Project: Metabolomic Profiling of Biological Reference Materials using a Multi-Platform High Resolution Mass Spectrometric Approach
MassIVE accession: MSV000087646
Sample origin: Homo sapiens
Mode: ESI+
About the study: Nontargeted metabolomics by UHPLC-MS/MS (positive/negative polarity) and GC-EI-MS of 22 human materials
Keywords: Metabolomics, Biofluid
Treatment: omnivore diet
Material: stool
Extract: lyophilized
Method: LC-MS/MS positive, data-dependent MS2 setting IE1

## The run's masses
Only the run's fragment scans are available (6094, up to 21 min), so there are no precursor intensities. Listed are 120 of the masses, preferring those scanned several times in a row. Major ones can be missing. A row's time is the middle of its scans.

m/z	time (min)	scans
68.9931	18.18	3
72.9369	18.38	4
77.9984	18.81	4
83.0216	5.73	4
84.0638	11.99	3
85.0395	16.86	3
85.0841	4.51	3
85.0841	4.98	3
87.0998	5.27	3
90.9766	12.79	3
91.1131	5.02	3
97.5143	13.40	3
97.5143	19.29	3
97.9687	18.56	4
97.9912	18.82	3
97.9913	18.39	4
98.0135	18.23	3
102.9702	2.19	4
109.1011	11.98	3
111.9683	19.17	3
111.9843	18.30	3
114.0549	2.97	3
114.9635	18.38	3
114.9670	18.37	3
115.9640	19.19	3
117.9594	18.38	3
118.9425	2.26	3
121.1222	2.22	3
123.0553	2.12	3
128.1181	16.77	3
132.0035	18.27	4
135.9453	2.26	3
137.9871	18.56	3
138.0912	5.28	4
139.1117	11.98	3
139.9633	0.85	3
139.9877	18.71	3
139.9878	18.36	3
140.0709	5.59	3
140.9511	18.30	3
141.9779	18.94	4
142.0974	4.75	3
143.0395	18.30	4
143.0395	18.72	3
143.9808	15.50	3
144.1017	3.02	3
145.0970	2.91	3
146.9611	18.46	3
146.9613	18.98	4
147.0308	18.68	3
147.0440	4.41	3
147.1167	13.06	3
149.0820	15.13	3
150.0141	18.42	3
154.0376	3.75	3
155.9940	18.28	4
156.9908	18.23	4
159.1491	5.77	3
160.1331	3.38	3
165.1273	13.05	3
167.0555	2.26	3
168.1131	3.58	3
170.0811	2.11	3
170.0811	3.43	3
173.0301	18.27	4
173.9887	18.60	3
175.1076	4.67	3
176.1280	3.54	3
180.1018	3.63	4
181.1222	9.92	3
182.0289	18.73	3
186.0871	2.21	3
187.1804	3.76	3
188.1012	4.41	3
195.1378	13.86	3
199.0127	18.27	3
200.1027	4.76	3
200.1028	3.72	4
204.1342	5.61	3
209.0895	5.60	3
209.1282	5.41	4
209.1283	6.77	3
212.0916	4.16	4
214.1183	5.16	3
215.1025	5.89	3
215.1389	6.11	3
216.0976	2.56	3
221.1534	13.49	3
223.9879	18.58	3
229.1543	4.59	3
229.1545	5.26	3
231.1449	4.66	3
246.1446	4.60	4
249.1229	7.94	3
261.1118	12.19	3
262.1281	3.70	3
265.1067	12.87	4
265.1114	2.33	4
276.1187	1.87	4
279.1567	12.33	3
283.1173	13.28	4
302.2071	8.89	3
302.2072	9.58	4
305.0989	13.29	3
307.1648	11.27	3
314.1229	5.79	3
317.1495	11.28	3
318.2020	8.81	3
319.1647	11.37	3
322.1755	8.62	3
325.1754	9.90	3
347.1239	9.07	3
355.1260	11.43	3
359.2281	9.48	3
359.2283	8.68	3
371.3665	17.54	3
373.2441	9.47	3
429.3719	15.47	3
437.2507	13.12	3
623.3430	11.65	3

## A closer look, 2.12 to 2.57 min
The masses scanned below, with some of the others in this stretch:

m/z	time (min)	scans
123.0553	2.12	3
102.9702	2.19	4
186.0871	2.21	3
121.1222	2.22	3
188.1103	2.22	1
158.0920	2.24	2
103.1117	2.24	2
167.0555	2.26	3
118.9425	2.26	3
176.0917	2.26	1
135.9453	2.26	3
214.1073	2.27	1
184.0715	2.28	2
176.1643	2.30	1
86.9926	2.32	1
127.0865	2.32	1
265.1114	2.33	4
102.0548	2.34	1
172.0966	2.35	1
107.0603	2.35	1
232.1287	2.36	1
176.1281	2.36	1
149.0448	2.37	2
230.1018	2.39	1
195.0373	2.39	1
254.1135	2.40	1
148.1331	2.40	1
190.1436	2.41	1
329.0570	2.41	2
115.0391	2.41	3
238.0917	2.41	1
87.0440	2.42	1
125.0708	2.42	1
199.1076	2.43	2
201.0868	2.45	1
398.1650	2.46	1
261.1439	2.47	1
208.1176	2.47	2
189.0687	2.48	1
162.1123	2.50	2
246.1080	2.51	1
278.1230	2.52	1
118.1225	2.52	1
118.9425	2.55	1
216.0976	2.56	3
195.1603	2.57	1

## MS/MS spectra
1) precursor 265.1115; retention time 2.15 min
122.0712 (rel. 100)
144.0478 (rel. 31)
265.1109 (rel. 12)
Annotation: The ion is C12H17N4OS+.
Assigned peaks:
  m/z 265.1109 C12H17N4OS+ (precursor)
  m/z 144.0478 C6H10NOS+ (C6H7N3 lost)
  m/z 122.0712 C6H8N3+ (C6H9NOS lost)

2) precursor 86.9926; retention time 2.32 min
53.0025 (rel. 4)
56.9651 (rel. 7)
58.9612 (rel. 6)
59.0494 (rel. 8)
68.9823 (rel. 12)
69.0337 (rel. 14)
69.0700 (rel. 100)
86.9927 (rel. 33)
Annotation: Mass differences fit H2O to 68.9823.

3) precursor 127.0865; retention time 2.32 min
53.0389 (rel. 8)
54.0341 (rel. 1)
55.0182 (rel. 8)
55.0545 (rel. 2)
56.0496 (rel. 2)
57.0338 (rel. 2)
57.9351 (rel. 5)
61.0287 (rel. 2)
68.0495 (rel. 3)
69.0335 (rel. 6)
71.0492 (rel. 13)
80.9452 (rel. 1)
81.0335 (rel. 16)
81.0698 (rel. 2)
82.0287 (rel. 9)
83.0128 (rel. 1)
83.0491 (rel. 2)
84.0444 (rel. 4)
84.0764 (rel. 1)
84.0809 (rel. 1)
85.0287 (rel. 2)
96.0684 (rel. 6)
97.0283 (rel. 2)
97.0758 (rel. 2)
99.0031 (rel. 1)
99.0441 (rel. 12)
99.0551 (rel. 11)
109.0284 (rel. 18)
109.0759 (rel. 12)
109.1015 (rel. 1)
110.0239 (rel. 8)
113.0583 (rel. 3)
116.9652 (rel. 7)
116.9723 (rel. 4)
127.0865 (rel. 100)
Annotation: Ion C6H11N2O+, likely [M+H]+ of C6H10N2O; structure open.
Assigned peaks:
  m/z 127.0865 C6H11N2O+ (precursor)
  m/z 109.0759 C6H9N2+ (H2O lost)
  m/z 99.0551 C4H7N2O+ (C2H4 lost)
  m/z 97.0758 C5H9N2+ (CH2O lost)
  m/z 84.0809 C5H10N+ (HNCO lost)
  m/z 84.0444 C4H6NO+ (C2H5N lost)
  m/z 83.0491 C5H7O+ (CH4N2 lost)
  m/z 82.0287 C4H4NO+ (C2H7N lost)
  m/z 81.0335 C5H5O+ (CH6N2 lost)
  m/z 71.0492 C4H7O+ (C2H4N2 lost)
  m/z 69.0335 C4H5O+ (C2H6N2 lost)
  m/z 68.0495 C4H6N+ (C2H5NO lost)
  m/z 57.0338 C3H5O+ (C3H6N2 lost)
  m/z 56.0496 C3H6N+ (C3H5NO lost)
  m/z 55.0545 C4H7+ (C2H4N2O lost)
  m/z 55.0182 C3H3O+ (C3H8N2 lost)
  m/z 54.0341 C3H4N+ (C3H7NO lost)
  m/z 53.0389 C4H5+ (C2H6N2O lost)

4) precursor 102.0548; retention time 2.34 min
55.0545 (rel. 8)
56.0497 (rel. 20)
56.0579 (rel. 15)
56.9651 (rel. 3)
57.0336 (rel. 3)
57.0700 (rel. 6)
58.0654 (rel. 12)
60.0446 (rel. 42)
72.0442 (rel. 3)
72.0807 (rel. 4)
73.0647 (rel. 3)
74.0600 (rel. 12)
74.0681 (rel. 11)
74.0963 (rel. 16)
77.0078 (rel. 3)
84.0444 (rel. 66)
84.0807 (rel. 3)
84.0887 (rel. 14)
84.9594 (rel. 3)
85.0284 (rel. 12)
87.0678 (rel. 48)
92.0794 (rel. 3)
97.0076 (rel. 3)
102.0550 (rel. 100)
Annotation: The ion is C4H8NO2+.
Assigned peaks:
  m/z 102.0550 C4H8NO2+ (precursor)
  m/z 85.0284 C4H5O2+ (NH3 lost)
  m/z 84.0444 C4H6NO+ (H2O lost)
  m/z 74.0600 C3H8NO+ (CO lost)
  m/z 72.0442 C3H6NO+ (CH2O lost)
  m/z 60.0446 C2H6NO+ (C2H2O lost)
  m/z 58.0654 C3H8N+ (CO2 lost)
  m/z 57.0336 C3H5O+ (CH3NO lost)
  m/z 56.0497 C3H6N+ (CH2O2 lost)

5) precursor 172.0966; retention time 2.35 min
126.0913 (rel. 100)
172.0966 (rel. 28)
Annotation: Ion C8H14NO3+, likely [M+H]+ of C8H13NO3; structure open. Likely class: Carboxylic acids and derivatives.
Assigned peaks:
  m/z 172.0966 C8H14NO3+ (precursor)
  m/z 126.0913 C7H12NO+ (CH2O2 lost)
Possible structures for C8H13NO3 [M+H]+ (probability):
  Levetiracetam acid, CCC(C(=O)O)N1CCCC1=O (0.20)
  not listed (0.80)

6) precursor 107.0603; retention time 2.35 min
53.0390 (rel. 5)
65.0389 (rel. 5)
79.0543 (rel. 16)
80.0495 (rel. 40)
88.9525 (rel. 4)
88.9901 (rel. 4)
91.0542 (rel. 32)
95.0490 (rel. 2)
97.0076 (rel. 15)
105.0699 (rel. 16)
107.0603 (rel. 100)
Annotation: Best ion formula, uncertain: C6H7N2+.

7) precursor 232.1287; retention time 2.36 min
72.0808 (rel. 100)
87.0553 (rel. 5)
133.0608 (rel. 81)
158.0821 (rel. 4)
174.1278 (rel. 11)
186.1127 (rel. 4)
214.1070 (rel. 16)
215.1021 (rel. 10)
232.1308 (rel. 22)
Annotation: Ion C9H18N3O4+, likely [M+H]+ of C9H17N3O4; structure open.
Assigned peaks:
  m/z 232.1308 C9H18N3O4+ (precursor)
  m/z 215.1021 C9H15N2O4+ (NH3 lost)
  m/z 158.0821 C7H12NO3+ (C2H6N2O lost)
  m/z 133.0608 C4H9N2O3+ (C5H9NO lost)
  m/z 87.0553 C3H7N2O+ (C6H11NO3 lost)
  m/z 72.0808 C4H10N+ (C5H8N2O4 lost)
Possible structures for C9H17N3O4 [M+H]+ (probability):
  H-Val-Asn-OH, CC(C)C(N)C(=O)NC(CC(N)=O)C(=O)O (0.48)
  not listed (0.52)

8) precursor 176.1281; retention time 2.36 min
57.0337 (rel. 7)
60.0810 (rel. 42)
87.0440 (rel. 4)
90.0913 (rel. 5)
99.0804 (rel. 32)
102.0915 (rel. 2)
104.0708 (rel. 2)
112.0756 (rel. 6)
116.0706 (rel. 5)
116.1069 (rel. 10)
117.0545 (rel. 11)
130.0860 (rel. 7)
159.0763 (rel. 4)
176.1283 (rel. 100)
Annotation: The ion is C8H18NO3+.
Assigned peaks:
  m/z 176.1283 C8H18NO3+ (precursor)
  m/z 130.0860 C6H12NO2+ (C2H6O lost)
  m/z 117.0545 C5H9O3+ (C3H9N lost)
  m/z 116.1069 C6H14NO+ (C2H4O2 lost)
  m/z 116.0706 C5H10NO2+ (C3H8O lost)
  m/z 112.0756 C6H10NO+
  m/z 104.0708 C4H10NO2+ (C4H8O lost)
  m/z 102.0915 C5H12NO+ (C3H6O2 lost)
  m/z 99.0804 C6H11O+ (C2H7NO2 lost)
  m/z 90.0913 C4H12NO+ (C4H6O2 lost)
  m/z 87.0440 C4H7O2+ (C4H11NO lost)
  m/z 60.0810 C3H10N+ (C5H8O3 lost)
  m/z 57.0337 C3H5O+ (C5H13NO2 lost)
Possible structures for C8H18NO3 [M]+ (probability):
  (3-acetyloxy-2-hydroxypropyl)-trimethylazanium, CC(=O)OCC(O)C[N+](C)(C)C (0.09)
  CC(=O)OC(CO)C[N+](C)(C)C (in silico) (0.03)
  not listed (0.88)

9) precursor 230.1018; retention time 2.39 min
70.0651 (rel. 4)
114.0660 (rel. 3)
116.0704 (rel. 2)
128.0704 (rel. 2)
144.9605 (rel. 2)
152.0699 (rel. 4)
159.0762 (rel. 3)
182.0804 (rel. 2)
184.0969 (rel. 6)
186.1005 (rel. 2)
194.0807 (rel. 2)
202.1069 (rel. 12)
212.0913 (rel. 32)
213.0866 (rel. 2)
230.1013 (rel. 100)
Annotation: The ion is C10H16NO5+. This scan alone may not settle the call.
Assigned peaks:
  m/z 230.1013 C10H16NO5+ (precursor)
  m/z 212.0913 C10H14NO4+ (H2O lost)
  m/z 202.1069 C9H16NO4+ (CO lost)
  m/z 194.0807 C10H12NO3+ (2 H2O lost)
  m/z 184.0969 C9H14NO3+ (CH2O2 lost)
  m/z 182.0804 C9H12NO3+ (CH4O2 lost)
  m/z 152.0699 C8H10NO2+ (C2H6O3 lost)
  m/z 128.0704 C6H10NO2+ (C4H6O3 lost)
  m/z 116.0704 C5H10NO2+ (C5H6O3 lost)
  m/z 70.0651 C4H8N+ (C6H8O5 lost)

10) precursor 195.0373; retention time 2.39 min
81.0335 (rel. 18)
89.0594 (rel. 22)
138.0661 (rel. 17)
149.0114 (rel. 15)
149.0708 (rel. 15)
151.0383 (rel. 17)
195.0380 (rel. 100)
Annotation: Best ion formula, uncertain: C6H8N2NaO4+. This ion alone may not settle the call.

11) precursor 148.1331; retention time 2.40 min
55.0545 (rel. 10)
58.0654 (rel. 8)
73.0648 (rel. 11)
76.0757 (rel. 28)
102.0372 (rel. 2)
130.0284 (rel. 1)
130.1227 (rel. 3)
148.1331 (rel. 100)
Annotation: The ion is C7H18NO2+.
Assigned peaks:
  m/z 148.1331 C7H18NO2+ (precursor)
  m/z 130.1227 C7H16NO+ (H2O lost)
  m/z 76.0757 C3H10NO+ (C4H8O lost)
  m/z 73.0648 C4H9O+ (C3H9NO lost)
  m/z 58.0654 C3H8N+ (C4H10O2 lost)
  m/z 55.0545 C4H7+

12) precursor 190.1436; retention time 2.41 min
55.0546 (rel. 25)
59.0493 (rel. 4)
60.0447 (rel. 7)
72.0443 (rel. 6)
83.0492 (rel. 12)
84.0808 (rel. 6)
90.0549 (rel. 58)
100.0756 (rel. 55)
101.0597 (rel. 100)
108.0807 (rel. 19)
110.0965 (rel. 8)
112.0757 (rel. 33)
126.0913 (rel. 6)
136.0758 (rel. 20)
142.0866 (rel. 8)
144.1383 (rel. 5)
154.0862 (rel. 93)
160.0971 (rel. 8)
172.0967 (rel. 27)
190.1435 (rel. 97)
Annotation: The ion is C9H20NO3+.
Assigned peaks:
  m/z 190.1435 C9H20NO3+ (precursor)
  m/z 160.0971 C7H14NO3+ (C2H6 lost)
  m/z 144.1383 C8H18NO+ (CH2O2 lost)
  m/z 142.0866 C7H12NO2+
  m/z 126.0913 C7H12NO+
  m/z 112.0757 C6H10NO+
  m/z 110.0965 C7H12N+
  m/z 108.0807 C7H10N+
  m/z 101.0597 C5H9O2+ (C4H11NO lost)
  m/z 100.0756 C5H10NO+ (C4H10O2 lost)
  m/z 90.0549 C3H8NO2+ (C6H12O lost)
  m/z 84.0808 C5H10N+ (C4H10O3 lost)
  m/z 83.0492 C5H7O+
  m/z 72.0443 C3H6NO+ (C6H14O2 lost)
  m/z 60.0447 C2H6NO+ (C7H14O2 lost)
  m/z 59.0493 C3H7O+ (C6H13NO2 lost)
  m/z 55.0546 C4H7+ (C5H13NO3 lost)

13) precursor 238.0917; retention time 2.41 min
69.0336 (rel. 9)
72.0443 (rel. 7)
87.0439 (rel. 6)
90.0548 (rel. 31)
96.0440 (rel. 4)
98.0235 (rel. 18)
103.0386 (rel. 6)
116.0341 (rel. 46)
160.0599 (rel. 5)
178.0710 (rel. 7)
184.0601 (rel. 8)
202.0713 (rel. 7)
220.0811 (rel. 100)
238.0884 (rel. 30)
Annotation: Ion C8H16NO7+, likely [M+H]+ of C8H15NO7; structure open. Likely class: Carboxylic acids and derivatives.
Assigned peaks:
  m/z 220.0811 C8H14NO6+ (H2O lost)
  m/z 202.0713 C8H12NO5+ (2 H2O lost)
  m/z 184.0601 C8H10NO4+ (3 H2O lost)
  m/z 178.0710 C6H12NO5+ (C2H4O2 lost)
  m/z 160.0599 C6H10NO4+ (C2H6O3 lost)
  m/z 116.0341 C4H6NO3+ (C4H10O4 lost)
  m/z 103.0386 C4H7O3+ (C4H9NO4 lost)
  m/z 98.0235 C4H4NO2+
  m/z 96.0440 C5H6NO+
  m/z 90.0548 C3H8NO2+ (C5H8O5 lost)
  m/z 87.0439 C4H7O2+ (C4H9NO5 lost)
  m/z 72.0443 C3H6NO+ (C5H10O6 lost)
  m/z 69.0336 C4H5O+ (C4H11NO6 lost)

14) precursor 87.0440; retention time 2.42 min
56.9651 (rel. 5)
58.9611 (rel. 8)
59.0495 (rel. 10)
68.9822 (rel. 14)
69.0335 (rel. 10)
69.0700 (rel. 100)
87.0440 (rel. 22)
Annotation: The ion is C4H7O2+. This scan alone may not settle the call.

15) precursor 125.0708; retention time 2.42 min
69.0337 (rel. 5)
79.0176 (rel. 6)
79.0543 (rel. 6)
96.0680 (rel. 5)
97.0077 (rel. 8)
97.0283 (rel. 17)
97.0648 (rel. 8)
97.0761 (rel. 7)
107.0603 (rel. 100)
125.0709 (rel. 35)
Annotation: Ion C6H9N2O+, likely [M+H]+ of C6H8N2O; structure open.
Assigned peaks:
  m/z 125.0709 C6H9N2O+ (precursor)
  m/z 107.0603 C6H7N2+ (H2O lost)
  m/z 97.0761 C5H9N2+ (CO lost)
  m/z 79.0176 C5H3O+ (CH6N2 lost)
  m/z 69.0337 C4H5O+ (C2H4N2 lost)
Possible structures for C6H8N2O [M+H]+ (probability):
  2-pyrazin-2-ylethanol, OCCc1cnccn1 (0.29)
  3-(1H-imidazol-5-yl)prop-2-en-1-ol, OCC=Cc1cnc[nH]1 (0.08)
  not listed (0.63)

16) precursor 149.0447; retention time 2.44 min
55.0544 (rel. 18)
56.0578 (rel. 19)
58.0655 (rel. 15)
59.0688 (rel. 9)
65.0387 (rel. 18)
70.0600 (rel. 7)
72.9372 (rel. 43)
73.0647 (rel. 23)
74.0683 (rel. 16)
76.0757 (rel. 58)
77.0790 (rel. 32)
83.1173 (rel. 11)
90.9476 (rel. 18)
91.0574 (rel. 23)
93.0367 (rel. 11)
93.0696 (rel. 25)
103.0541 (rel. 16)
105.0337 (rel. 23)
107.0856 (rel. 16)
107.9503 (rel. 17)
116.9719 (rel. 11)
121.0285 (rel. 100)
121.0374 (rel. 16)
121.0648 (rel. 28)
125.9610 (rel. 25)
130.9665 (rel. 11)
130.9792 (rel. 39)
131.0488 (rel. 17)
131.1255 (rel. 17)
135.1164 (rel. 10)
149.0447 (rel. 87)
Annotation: Fragments with one fitting formula: 73.0647 C4H9O+.

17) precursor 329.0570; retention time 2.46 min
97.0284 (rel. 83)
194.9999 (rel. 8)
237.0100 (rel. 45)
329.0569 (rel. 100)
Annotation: Fragments with one fitting formula: 97.0284 C5H5O2+. Candidate ion formulas, none certain: C17H14O5P+ 0.54; C18H14ClO4+ 0.18. The first would be C17H13O5P as [M+H]+.

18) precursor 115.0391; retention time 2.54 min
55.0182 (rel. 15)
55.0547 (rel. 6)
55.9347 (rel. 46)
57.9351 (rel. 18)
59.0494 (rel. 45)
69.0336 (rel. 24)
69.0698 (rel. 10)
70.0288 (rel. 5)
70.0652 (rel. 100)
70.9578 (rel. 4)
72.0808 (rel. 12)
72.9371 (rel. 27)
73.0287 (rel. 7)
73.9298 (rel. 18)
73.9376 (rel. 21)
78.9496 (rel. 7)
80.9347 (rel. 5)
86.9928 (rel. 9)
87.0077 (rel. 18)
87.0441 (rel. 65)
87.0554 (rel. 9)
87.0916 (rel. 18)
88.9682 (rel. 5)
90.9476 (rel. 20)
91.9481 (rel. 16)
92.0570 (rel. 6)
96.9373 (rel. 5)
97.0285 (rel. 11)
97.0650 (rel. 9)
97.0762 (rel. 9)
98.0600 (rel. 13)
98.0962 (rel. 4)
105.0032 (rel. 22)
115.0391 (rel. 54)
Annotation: Mass differences fit CO to 87.0441, C2H4 to 87.0077, CH2O2 to 69.0336, C2H4O2 to 55.0182. Fragments with one fitting formula: 97.0285 C5H5O2+, 87.0441 C4H7O2+, 87.0077 C3H3O3+, 73.0287 C3H5O2+, 70.0288 C3H4NO+, 69.0336 C4H5O+, 59.0494 C3H7O+, 55.0547 C4H7+, 55.0182 C3H3O+.

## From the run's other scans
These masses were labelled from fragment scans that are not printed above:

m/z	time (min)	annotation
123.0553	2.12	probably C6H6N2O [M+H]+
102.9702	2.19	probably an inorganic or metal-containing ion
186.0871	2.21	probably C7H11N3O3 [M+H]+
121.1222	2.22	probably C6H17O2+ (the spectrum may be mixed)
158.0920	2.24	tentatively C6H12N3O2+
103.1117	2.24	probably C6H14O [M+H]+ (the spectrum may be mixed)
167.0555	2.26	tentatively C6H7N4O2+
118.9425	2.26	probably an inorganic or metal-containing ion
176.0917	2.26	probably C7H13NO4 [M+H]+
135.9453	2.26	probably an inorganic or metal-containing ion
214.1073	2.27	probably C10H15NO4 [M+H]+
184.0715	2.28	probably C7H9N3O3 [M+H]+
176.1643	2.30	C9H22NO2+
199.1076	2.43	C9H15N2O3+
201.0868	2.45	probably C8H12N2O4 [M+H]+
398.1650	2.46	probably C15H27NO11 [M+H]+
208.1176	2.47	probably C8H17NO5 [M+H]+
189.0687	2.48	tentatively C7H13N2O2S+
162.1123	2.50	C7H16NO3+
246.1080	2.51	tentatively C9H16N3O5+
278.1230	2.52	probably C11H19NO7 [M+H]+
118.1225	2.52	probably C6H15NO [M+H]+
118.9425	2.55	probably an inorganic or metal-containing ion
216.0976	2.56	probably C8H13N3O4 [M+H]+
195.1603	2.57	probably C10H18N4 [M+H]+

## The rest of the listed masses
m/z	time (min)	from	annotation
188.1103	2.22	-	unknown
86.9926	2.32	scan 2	unknown
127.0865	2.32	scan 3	probably C6H10N2O [M+H]+
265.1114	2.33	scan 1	C12H17N4OS+
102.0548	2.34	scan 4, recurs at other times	C4H8NO2+ (perhaps background, or a peak's tail)
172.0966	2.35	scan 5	probably C8H13NO3 [M+H]+
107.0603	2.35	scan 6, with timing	probably [M+H-H2O]+ of the molecule that gives 125.0708 (C6H8N2O)
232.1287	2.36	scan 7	probably C9H17N3O4 [M+H]+
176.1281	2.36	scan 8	C8H18NO3+
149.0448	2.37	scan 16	unknown
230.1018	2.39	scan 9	probably C10H16NO5+
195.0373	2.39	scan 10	tentatively C6H8N2NaO4+
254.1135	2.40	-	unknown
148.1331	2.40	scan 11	C7H18NO2+
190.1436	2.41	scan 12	C9H20NO3+
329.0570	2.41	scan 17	unknown
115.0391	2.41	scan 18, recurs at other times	unknown (perhaps background, or a peak's tail)
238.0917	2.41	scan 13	probably C8H15NO7 [M+H]+
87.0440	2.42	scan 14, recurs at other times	probably C4H7O2+ (perhaps background, or a peak's tail)
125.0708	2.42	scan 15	probably C6H8N2O [M+H]+
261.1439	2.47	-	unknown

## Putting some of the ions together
- At 2.42 min, 2 masses probably come from one molecule, C6H8N2O: 125.0708 [M+H]+ and 107.0603 [M+H-H2O]+.